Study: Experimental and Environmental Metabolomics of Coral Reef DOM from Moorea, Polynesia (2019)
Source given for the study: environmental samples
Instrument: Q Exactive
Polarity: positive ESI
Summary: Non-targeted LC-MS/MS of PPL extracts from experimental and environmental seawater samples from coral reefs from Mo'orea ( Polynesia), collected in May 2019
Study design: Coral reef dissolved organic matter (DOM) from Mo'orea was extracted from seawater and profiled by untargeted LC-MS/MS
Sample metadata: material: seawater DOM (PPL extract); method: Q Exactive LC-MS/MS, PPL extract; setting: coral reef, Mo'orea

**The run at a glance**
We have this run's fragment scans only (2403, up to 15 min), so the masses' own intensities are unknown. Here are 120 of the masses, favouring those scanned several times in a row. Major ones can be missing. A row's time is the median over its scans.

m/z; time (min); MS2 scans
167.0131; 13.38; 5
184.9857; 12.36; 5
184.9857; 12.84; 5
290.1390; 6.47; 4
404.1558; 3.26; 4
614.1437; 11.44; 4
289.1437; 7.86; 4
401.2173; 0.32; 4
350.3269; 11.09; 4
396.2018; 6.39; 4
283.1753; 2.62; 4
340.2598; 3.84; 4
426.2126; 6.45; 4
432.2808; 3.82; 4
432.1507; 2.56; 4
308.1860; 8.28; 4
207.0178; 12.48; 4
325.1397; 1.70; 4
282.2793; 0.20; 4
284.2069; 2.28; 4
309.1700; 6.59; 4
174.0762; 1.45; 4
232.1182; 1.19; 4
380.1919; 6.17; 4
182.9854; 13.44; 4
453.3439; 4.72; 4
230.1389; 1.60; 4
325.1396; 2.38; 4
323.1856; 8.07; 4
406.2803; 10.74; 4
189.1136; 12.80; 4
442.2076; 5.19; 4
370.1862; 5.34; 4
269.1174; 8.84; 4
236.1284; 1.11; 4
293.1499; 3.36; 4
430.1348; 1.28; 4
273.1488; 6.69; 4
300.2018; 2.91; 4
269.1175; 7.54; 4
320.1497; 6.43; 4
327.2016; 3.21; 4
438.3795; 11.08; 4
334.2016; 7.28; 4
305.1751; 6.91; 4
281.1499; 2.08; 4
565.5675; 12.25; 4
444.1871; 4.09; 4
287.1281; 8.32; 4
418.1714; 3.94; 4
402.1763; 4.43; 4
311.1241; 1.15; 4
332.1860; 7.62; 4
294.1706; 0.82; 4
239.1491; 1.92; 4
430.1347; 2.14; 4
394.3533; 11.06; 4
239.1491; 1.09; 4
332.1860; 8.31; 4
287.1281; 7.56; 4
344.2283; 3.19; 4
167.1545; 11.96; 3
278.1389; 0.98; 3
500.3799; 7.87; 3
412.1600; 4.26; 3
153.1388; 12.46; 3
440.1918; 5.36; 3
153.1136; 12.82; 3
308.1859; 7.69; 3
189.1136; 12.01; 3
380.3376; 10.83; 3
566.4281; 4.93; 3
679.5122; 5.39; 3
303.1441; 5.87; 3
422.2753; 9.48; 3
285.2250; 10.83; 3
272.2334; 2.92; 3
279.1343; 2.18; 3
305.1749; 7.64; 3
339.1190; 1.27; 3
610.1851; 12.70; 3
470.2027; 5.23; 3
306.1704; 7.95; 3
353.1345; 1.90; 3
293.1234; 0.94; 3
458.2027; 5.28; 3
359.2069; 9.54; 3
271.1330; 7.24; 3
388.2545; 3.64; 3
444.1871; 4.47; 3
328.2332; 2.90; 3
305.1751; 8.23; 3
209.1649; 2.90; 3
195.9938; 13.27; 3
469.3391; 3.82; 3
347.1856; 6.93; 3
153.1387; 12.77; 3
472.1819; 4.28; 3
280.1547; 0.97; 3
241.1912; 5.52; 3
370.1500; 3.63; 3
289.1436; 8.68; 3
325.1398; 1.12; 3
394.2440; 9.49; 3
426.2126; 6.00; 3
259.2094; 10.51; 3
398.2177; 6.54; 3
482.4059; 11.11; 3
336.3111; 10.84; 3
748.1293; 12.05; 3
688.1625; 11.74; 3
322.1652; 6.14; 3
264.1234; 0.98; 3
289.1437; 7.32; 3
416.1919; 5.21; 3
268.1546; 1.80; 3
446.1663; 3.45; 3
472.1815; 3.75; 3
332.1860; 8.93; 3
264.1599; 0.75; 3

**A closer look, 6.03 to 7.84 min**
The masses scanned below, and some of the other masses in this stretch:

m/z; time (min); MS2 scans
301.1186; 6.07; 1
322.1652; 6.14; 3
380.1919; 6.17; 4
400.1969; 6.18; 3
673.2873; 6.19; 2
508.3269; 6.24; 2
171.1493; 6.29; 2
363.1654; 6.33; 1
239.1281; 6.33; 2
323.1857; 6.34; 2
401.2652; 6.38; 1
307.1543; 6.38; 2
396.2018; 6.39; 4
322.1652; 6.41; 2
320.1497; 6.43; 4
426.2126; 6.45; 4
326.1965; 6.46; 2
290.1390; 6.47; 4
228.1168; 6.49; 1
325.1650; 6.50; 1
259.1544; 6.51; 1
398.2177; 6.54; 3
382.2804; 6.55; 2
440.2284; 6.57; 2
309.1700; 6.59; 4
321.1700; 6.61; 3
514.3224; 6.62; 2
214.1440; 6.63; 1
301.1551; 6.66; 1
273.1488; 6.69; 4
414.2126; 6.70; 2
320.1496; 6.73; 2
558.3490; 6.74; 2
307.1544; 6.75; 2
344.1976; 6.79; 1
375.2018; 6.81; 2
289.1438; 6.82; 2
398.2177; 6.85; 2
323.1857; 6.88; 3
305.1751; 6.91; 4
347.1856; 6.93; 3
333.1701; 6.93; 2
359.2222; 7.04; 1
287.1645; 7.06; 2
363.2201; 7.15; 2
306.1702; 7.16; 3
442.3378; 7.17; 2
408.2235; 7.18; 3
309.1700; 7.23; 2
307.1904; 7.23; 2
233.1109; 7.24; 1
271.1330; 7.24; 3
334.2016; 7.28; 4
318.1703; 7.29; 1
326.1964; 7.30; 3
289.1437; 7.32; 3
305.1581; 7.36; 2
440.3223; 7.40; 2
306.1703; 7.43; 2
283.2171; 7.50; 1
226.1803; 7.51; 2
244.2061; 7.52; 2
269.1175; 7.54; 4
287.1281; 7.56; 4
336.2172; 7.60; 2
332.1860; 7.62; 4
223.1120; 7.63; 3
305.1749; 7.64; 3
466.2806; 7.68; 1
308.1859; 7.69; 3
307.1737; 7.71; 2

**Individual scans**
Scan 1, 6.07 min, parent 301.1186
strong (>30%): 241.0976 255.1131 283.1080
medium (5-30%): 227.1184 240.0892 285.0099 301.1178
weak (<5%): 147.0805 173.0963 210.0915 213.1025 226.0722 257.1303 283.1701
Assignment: The ion is C16H17N2O4+.
Assigned peaks:
- 301.1178 C16H17N2O4+ (precursor)
- 283.1080 C16H15N2O3+ loss of H2O
- 255.1131 C15H15N2O2+ loss of CH2O2
- 241.0976 C14H13N2O2+ loss of C2H4O2
- 227.1184 C14H15N2O+ loss of C2H2O3

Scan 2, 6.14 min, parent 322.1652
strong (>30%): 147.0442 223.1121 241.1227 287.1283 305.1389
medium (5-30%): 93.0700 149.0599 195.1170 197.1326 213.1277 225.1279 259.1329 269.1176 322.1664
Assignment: The ion is C17H24NO5+.
Assigned peaks:
- 322.1664 C17H24NO5+ (precursor)
- 305.1389 C17H21O5+ loss of NH3
- 287.1283 C17H19O4+ loss of H2O + NH3
- 269.1176 C17H17O3+ loss of 2 H2O + NH3
- 259.1329 C16H19O3+ loss of CH5NO2
- 241.1227 C16H17O2+
- 225.1279 C16H17O+
- 223.1121 C16H15O+
- 213.1277 C15H17O+
- 197.1326 C15H17+
- 195.1170 C15H15+
- 149.0599 C9H9O2+
- 147.0442 C9H7O2+
- 93.0700 C7H9+

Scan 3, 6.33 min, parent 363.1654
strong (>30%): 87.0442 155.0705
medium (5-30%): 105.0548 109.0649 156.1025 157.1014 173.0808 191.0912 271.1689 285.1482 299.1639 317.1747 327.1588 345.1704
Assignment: Ion C16H27O9+, likely [M+H]+ of C16H26O9; structure open. Likely class: Carboxylic acids and derivatives.
Assigned peaks:
- 191.0912 C8H15O5+
- 173.0808 C8H13O4+
- 157.1014 C12H13+
- 155.0705 C8H11O3+
- 109.0649 C7H9O+
- 105.0548 C4H9O3+
- 87.0442 C4H7O2+
Candidates for C16H26O9 [M+H]+, with the chance of each:
- CC(O)CC(=O)OC(C)CC(=O)OC(C)CC(=O)OC(C)CC(=O)O 50%
- something else 50%

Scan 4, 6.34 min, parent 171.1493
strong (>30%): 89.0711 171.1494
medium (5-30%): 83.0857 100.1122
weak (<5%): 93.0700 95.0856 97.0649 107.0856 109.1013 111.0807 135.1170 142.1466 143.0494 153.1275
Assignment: Ion C9H19N2O+, likely [M+H]+ of C9H18N2O; structure open.
Assigned peaks:
- 171.1494 C9H19N2O+ (precursor)
- 109.1013 C8H13+ loss of CH6N2O
- 100.1122 C6H14N+ loss of C3H5NO
- 95.0856 C7H11+ loss of C2H8N2O
- 89.0711 C3H9N2O+ loss of C6H10
- 83.0857 C6H11+ loss of C3H8N2O
Candidates for C9H18N2O [M+H]+, with the chance of each:
- 2-amino-N-cyclohexylpropanamide, CC(N)C(=O)NC1CCCCC1 9%
- 3-amino-N-cyclohexylpropanamide, NCCC(=O)NC1CCCCC1 5%
- 3-(cyclohexylamino)propanamide, NC(=O)CCNC1CCCCC1 4%
- something else 82%

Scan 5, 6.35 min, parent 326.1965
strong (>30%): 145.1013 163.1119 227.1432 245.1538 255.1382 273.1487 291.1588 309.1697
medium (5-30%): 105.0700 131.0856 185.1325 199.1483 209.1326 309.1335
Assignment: Ion C17H28NO5+, likely [M+NH4]+ of C17H24O5; structure open.
Assigned peaks:
- 309.1697 C17H25O5+ loss of NH3
- 291.1588 C17H23O4+ loss of H2O + NH3
- 273.1487 C17H21O3+ loss of 2 H2O + NH3
- 255.1382 C17H19O2+
- 245.1538 C16H21O2+
- 227.1432 C16H19O+
- 209.1326 C16H17+
- 199.1483 C15H19+
- 185.1325 C14H17+
- 163.1119 C11H15O+
- 145.1013 C11H13+
- 131.0856 C10H11+
- 105.0700 C8H9+

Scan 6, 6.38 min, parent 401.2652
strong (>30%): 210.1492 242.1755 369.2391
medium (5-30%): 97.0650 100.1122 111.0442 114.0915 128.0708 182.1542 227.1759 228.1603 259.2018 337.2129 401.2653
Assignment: Ion C20H37N2O6+, likely [M+H]+ of C20H36N2O6; structure open. Likely class: Fatty Acyls.
Assigned peaks:
- 401.2653 C20H37N2O6+ (precursor)
- 369.2391 C19H33N2O5+ loss of CH4O
- 337.2129 C18H29N2O4+
- 259.2018 C13H27N2O3+
- 242.1755 C13H24NO3+
- 228.1603 C12H22NO3+
- 227.1759 C12H23N2O2+
- 210.1492 C12H20NO2+
- 182.1542 C11H20NO+
- 128.0708 C6H10NO2+
- 114.0915 C6H12NO+
- 111.0442 C6H7O2+
- 100.1122 C6H14N+
- 97.0650 C6H9O+
Candidates for C20H36N2O6 [M+H]+, with the chance of each:
- COC(=O)CCCCC(=O)NCCCCCCNC(=O)CCCCC(=O)OC 24%
- O=C(O)CCCCCC(=O)NCCCCCCNC(=O)CCCCCC(=O)O 3%
- something else 73%

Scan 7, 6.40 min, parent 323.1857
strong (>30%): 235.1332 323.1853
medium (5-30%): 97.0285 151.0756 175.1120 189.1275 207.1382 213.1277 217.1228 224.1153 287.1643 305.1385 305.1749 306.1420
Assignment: The ion is C18H27O5+.
Assigned peaks:
- 323.1853 C18H27O5+ (precursor)
- 305.1749 C18H25O4+ loss of H2O
- 287.1643 C18H23O3+ loss of 2 H2O
- 235.1332 C14H19O3+ loss of C4H8O2
- 217.1228 C14H17O2+
- 213.1277 C15H17O+
- 207.1382 C13H19O2+
- 189.1275 C13H17O+
- 175.1120 C12H15O+
- 151.0756 C9H11O2+
- 97.0285 C5H5O2+

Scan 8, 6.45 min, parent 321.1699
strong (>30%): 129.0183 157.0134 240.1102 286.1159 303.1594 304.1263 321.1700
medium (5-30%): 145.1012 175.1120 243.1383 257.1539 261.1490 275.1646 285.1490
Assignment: The ion is C18H25O5+.
Assigned peaks:
- 321.1700 C18H25O5+ (precursor)
- 303.1594 C18H23O4+ loss of H2O
- 285.1490 C18H21O3+ loss of 2 H2O
- 275.1646 C17H23O3+ loss of CH2O2
- 261.1490 C16H21O3+ loss of C2H4O2
- 257.1539 C17H21O2+ loss of CH2O2 + H2O
- 243.1383 C16H19O2+ loss of C2H6O3
- 175.1120 C12H15O+
- 157.0134 C6H5O5+
- 145.1012 C11H13+
- 129.0183 C5H5O4+

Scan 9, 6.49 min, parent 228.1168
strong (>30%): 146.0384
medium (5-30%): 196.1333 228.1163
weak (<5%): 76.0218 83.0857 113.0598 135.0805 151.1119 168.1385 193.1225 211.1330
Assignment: Candidate ion formulas, none certain: C10H18N3OS+ 0.70. The first would be C10H17N3OS as [M+H]+. Under C10H18N3OS+: fragment formulas: 146.0384 C4H8N3OS+, 83.0857 C6H11+. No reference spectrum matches.

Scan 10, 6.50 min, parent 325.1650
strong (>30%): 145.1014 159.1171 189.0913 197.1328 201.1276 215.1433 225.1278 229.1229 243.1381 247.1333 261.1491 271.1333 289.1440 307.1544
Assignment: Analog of Verrucarol (CC1=CC2OC3CC(O)C(C)(C2(CO)CC1)C31CO1); mass difference +58.0055, +C2H2O2. Likely C17H24O6, observed as [M+H]+. The formula is firmer than the structure.
Assigned peaks:
- 307.1544 C17H23O5+ loss of H2O
- 289.1440 C17H21O4+ loss of 2 H2O
- 271.1333 C17H19O3+ loss of 3 H2O
- 261.1491 C16H21O3+ loss of CH2O2 + H2O
- 247.1333 C15H19O3+ loss of C2H6O3
- 243.1381 C16H19O2+
- 229.1229 C15H17O2+
- 201.1276 C14H17O+
- 189.0913 C12H13O2+
- 159.1171 C12H15+
- 145.1014 C11H13+

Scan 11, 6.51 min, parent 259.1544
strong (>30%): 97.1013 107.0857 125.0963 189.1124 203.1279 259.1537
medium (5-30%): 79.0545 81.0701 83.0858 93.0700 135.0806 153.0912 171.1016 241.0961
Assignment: The ion is C13H23O5+.
Assigned peaks:
- 259.1537 C13H23O5+ (precursor)
- 203.1279 C10H19O4+ loss of C3H4O
- 189.1124 C9H17O4+ loss of C4H6O
- 171.1016 C9H15O3+ loss of C4H8O2
- 153.0912 C9H13O2+
- 135.0806 C9H11O+
- 125.0963 C8H13O+
- 107.0857 C8H11+
- 97.1013 C7H13+
- 93.0700 C7H9+
- 83.0858 C6H11+
- 81.0701 C6H9+
- 79.0545 C6H7+

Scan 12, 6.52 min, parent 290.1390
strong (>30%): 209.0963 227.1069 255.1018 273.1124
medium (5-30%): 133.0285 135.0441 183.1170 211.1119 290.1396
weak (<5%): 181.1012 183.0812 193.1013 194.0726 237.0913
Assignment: Ion C16H20NO4+, likely [M+NH4]+ of C16H16O4; structure open.
Assigned peaks:
- 290.1396 C16H20NO4+ (precursor)
- 273.1124 C16H17O4+ loss of NH3
- 255.1018 C16H15O3+ loss of H2O + NH3
- 227.1069 C15H15O2+ loss of CH5NO2
- 211.1119 C15H15O+ loss of CH5NO3
- 209.0963 C15H13O+
- 183.1170 C14H15+
- 135.0441 C8H7O2+
- 133.0285 C8H5O2+

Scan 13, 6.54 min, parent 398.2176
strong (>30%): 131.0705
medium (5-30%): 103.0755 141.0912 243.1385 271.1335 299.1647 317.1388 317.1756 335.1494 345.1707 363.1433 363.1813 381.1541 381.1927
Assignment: Ion C20H32NO7+, likely [M+NH4]+ of C20H28O7; structure open.
Assigned peaks:
- 381.1927 C20H29O7+ loss of NH3
- 363.1813 C20H27O6+ loss of H2O + NH3
- 345.1707 C20H25O5+ loss of 2 H2O + NH3
- 335.1494 C18H23O6+
- 317.1756 C19H25O4+
- 317.1388 C18H21O5+
- 299.1647 C19H23O3+
- 271.1335 C17H19O3+
- 141.0912 C8H13O2+
- 131.0705 C6H11O3+
- 103.0755 C5H11O2+

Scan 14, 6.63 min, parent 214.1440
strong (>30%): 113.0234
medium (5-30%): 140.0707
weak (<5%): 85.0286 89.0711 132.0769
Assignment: Ion C11H20NO3+, likely [M+H]+ of C11H19NO3; structure open.
Assigned peaks:
- 140.0707 C7H10NO2+ loss of C4H10O
- 113.0234 C5H5O3+
- 85.0286 C4H5O2+

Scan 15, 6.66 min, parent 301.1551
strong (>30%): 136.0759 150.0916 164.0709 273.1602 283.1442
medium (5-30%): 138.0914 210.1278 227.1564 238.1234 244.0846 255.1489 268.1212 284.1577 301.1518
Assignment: Ion formula probably C17H21N2O3+.
Assigned peaks:
- 301.1518 C17H21N2O3+ (precursor)
- 283.1442 C17H19N2O2+ loss of H2O
- 273.1602 C16H21N2O2+ loss of CO
- 268.1212 C16H16N2O2+•
- 255.1489 C16H19N2O+ loss of CH2O2
- 244.0846 C13H12N2O3+•
- 238.1234 C16H16NO+ loss of CH5NO2
- 210.1278 C15H16N+ loss of C2H5NO3
- 164.0709 C9H10NO2+
- 150.0916 C9H12NO+
- 138.0914 C8H12NO+
- 136.0759 C8H10NO+

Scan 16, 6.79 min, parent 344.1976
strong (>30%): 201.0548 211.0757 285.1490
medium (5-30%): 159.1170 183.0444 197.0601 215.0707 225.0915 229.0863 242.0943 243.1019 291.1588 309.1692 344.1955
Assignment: Candidate ion formulas, none certain: C19H26N3O3+ 0.79. The first would be C19H25N3O3 as [M+H]+. Under C19H26N3O3+: peaks explained: 285.1490 C18H21O3+, 243.1019 C15H15O3+, 229.0863 C14H13O3+, 225.0915 C15H13O2+, 215.0707 C13H11O3+, 211.0757 C14H11O2+, 201.0548 C12H9O3+, 197.0601 C13H9O2+, 183.0444 C12H7O2+, 159.1170 C12H15+. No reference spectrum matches.

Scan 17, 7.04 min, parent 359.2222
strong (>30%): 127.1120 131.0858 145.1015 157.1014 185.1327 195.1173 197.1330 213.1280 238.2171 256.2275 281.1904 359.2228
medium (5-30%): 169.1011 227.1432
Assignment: The ion is C22H31O4+.
Assigned peaks:
- 359.2228 C22H31O4+ (precursor)
- 281.1904 C20H25O+ loss of C2H6O3
- 227.1432 C16H19O+
- 213.1280 C15H17O+
- 197.1330 C15H17+
- 195.1173 C15H15+
- 185.1327 C14H17+
- 169.1011 C13H13+
- 157.1014 C12H13+
- 145.1015 C11H13+
- 131.0858 C10H11+
- 127.1120 C8H15O+

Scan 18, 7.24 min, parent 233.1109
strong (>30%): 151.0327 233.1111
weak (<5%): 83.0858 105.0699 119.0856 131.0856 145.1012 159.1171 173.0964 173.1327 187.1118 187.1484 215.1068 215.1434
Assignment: Ion C13H17N2S+, likely [M+H]+ of C13H16N2S; structure open.
Assigned peaks:
- 233.1111 C13H17N2S+ (precursor)
- 173.1327 C13H17+ loss of N2S
- 159.1171 C12H15+ loss of CH2N2S
- 151.0327 C7H7N2S+ loss of C6H10
- 145.1012 C11H13+ loss of C2H4N2S
- 83.0858 C6H11+
Candidates for C13H16N2S [M+H]+, with the chance of each:
- N-Cyclohexyl-1,3-benzothiazol-2-amine, c1ccc2sc(NC3CCCCC3)nc2c1 31%
- something else 69%

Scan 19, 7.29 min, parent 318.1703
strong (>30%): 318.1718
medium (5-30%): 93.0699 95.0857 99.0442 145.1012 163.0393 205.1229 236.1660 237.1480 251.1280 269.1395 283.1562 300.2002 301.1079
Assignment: The ion is C18H24NO4+.
Assigned peaks:
- 318.1718 C18H24NO4+ (precursor)
- 283.1562 C18H21NO2+•
- 251.1280 C14H19O4+ loss of C4H5N
- 237.1480 C14H21O3+ loss of C4H3NO
- 205.1229 C13H17O2+
- 163.0393 C9H7O3+
- 145.1012 C11H13+
- 99.0442 C5H7O2+
- 95.0857 C7H11+
- 93.0699 C7H9+

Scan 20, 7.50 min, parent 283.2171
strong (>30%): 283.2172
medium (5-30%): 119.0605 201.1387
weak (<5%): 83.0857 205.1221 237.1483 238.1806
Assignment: Ion C19H27N2+, likely [M+H]+ of C19H26N2; structure open.
Assigned peaks:
- 283.2172 C19H27N2+ (precursor)
- 201.1387 C13H17N2+ loss of C6H10
- 119.0605 C7H7N2+
- 83.0857 C6H11+
Candidates for C19H27N2 [M]+, with the chance of each:
- 1,3-dicyclohexylbenzimidazol-3-ium, c1ccc2c(c1)n(C1CCCCC1)c[n+]2C1CCCCC1 15%
- something else 85%

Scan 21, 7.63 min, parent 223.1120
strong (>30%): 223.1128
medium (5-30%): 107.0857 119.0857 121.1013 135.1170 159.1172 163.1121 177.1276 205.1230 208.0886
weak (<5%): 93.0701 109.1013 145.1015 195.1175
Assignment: The ion is C16H15O+.

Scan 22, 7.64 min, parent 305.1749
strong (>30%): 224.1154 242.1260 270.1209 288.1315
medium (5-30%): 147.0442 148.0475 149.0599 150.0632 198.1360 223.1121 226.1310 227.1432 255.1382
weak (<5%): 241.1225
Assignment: The ion is C18H25O4+. A better scan would help confirm this. Much of the strong signal is not assigned to this ion.

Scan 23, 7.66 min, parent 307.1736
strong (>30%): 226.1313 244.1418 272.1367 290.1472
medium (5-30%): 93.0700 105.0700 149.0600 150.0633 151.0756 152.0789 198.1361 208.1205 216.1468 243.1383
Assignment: Precursor loses NH3 to 290.1472, H2O + NH3 to 272.1367. By mass alone: 151.0756 C9H11O2+, 105.0700 C8H9+, 93.0700 C7H9+. Candidate ion formulas, none certain: C13H24N4NaO3+ 0.30. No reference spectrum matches.

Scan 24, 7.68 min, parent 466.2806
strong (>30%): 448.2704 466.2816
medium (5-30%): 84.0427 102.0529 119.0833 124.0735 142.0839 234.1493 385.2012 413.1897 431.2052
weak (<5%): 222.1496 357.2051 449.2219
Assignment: The ion is C25H40NO7+. A better scan would help confirm this.
Assigned peaks:
- 466.2816 C25H40NO7+ (precursor)
- 448.2704 C25H38NO6+ loss of H2O
- 385.2012 C23H29O5+
- 234.1493 C14H20NO2+
- 222.1496 C13H20NO2+

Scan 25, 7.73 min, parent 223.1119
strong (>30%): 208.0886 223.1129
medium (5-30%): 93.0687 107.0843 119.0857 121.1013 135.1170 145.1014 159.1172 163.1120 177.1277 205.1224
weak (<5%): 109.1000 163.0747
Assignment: The ion is C16H15O+.

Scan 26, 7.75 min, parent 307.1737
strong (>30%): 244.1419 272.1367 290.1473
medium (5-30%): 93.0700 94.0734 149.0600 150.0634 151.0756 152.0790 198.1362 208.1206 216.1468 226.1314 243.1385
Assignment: Ion formula probably C17H24NO4+. What was isolated is the M+1 isotope of that ion.

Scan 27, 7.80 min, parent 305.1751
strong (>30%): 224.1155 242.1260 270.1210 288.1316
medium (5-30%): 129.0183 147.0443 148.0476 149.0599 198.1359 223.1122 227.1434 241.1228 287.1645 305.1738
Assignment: The ion is C18H25O4+. A better scan would help confirm this. Much of the strong signal is not assigned to this ion.

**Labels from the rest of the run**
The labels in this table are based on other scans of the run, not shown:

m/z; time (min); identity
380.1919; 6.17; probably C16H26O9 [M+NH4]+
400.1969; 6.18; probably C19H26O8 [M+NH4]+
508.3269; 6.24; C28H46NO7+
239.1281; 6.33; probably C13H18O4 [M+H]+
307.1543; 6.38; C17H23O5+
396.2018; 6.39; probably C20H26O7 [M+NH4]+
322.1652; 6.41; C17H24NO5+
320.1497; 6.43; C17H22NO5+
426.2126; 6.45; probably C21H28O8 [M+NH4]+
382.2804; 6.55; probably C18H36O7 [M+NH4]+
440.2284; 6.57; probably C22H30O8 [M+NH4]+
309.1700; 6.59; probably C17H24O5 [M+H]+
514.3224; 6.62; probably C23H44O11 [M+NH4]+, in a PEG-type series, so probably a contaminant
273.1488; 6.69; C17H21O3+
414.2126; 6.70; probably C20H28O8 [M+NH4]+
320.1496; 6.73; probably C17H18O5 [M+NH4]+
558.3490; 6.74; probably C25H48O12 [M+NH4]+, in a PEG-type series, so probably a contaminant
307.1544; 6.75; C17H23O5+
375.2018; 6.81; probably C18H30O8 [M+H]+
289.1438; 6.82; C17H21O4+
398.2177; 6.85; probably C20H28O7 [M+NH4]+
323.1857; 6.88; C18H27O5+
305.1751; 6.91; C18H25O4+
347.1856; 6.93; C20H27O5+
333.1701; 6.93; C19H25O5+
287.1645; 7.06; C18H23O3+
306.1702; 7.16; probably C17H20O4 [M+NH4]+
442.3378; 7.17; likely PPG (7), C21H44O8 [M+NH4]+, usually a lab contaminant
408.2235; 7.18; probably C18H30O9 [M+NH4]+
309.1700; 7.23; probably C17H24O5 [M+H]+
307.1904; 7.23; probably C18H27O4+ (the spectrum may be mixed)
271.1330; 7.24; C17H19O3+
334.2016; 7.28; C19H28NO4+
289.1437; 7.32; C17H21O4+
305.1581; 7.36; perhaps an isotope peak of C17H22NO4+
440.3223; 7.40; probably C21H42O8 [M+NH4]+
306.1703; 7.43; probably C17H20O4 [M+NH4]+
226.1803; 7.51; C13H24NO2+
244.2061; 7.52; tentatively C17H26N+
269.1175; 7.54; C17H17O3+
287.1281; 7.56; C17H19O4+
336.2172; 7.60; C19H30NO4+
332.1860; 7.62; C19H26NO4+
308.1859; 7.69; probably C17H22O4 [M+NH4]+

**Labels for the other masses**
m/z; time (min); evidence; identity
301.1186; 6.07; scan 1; C16H17N2O4+
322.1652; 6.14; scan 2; C17H24NO5+
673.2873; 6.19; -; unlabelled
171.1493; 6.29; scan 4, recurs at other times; probably C9H18N2O [M+H]+ (perhaps background, or a peak's tail)
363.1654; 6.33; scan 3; probably C16H26O9 [M+H]+
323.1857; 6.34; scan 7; C18H27O5+
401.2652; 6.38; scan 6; probably C20H36N2O6 [M+H]+
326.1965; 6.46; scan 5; probably C17H24O5 [M+NH4]+
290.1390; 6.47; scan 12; probably C16H16O4 [M+NH4]+
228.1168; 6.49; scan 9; unlabelled
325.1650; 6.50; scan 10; probably C17H24O6 [M+H]+
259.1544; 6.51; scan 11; C13H23O5+
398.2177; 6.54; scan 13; probably C20H28O7 [M+NH4]+
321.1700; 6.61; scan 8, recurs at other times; C18H25O5+ (perhaps background, or a peak's tail)
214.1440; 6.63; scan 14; probably C11H19NO3 [M+H]+
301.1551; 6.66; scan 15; tentatively C17H21N2O3+
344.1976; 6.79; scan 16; unlabelled
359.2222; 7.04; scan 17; C22H31O4+
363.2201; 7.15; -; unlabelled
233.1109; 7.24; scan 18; probably C13H16N2S [M+H]+
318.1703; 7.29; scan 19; C18H24NO4+
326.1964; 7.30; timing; probably [M+NH4]+ of the molecule that gives 309.1700 (C17H24O5)
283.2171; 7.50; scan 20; probably C19H26N2 [M+H]+
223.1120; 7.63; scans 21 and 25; probably C16H15O+
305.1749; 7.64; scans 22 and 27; probably C18H25O4+ (the spectrum may be mixed)
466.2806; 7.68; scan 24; probably C25H40NO7+
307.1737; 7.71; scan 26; perhaps an isotope peak of C17H24NO4+

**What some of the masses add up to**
- At 7.23 min, 2 masses probably come from one molecule, C17H24O5: 309.1700 [M+H]+ and 326.1964 [M+NH4]+.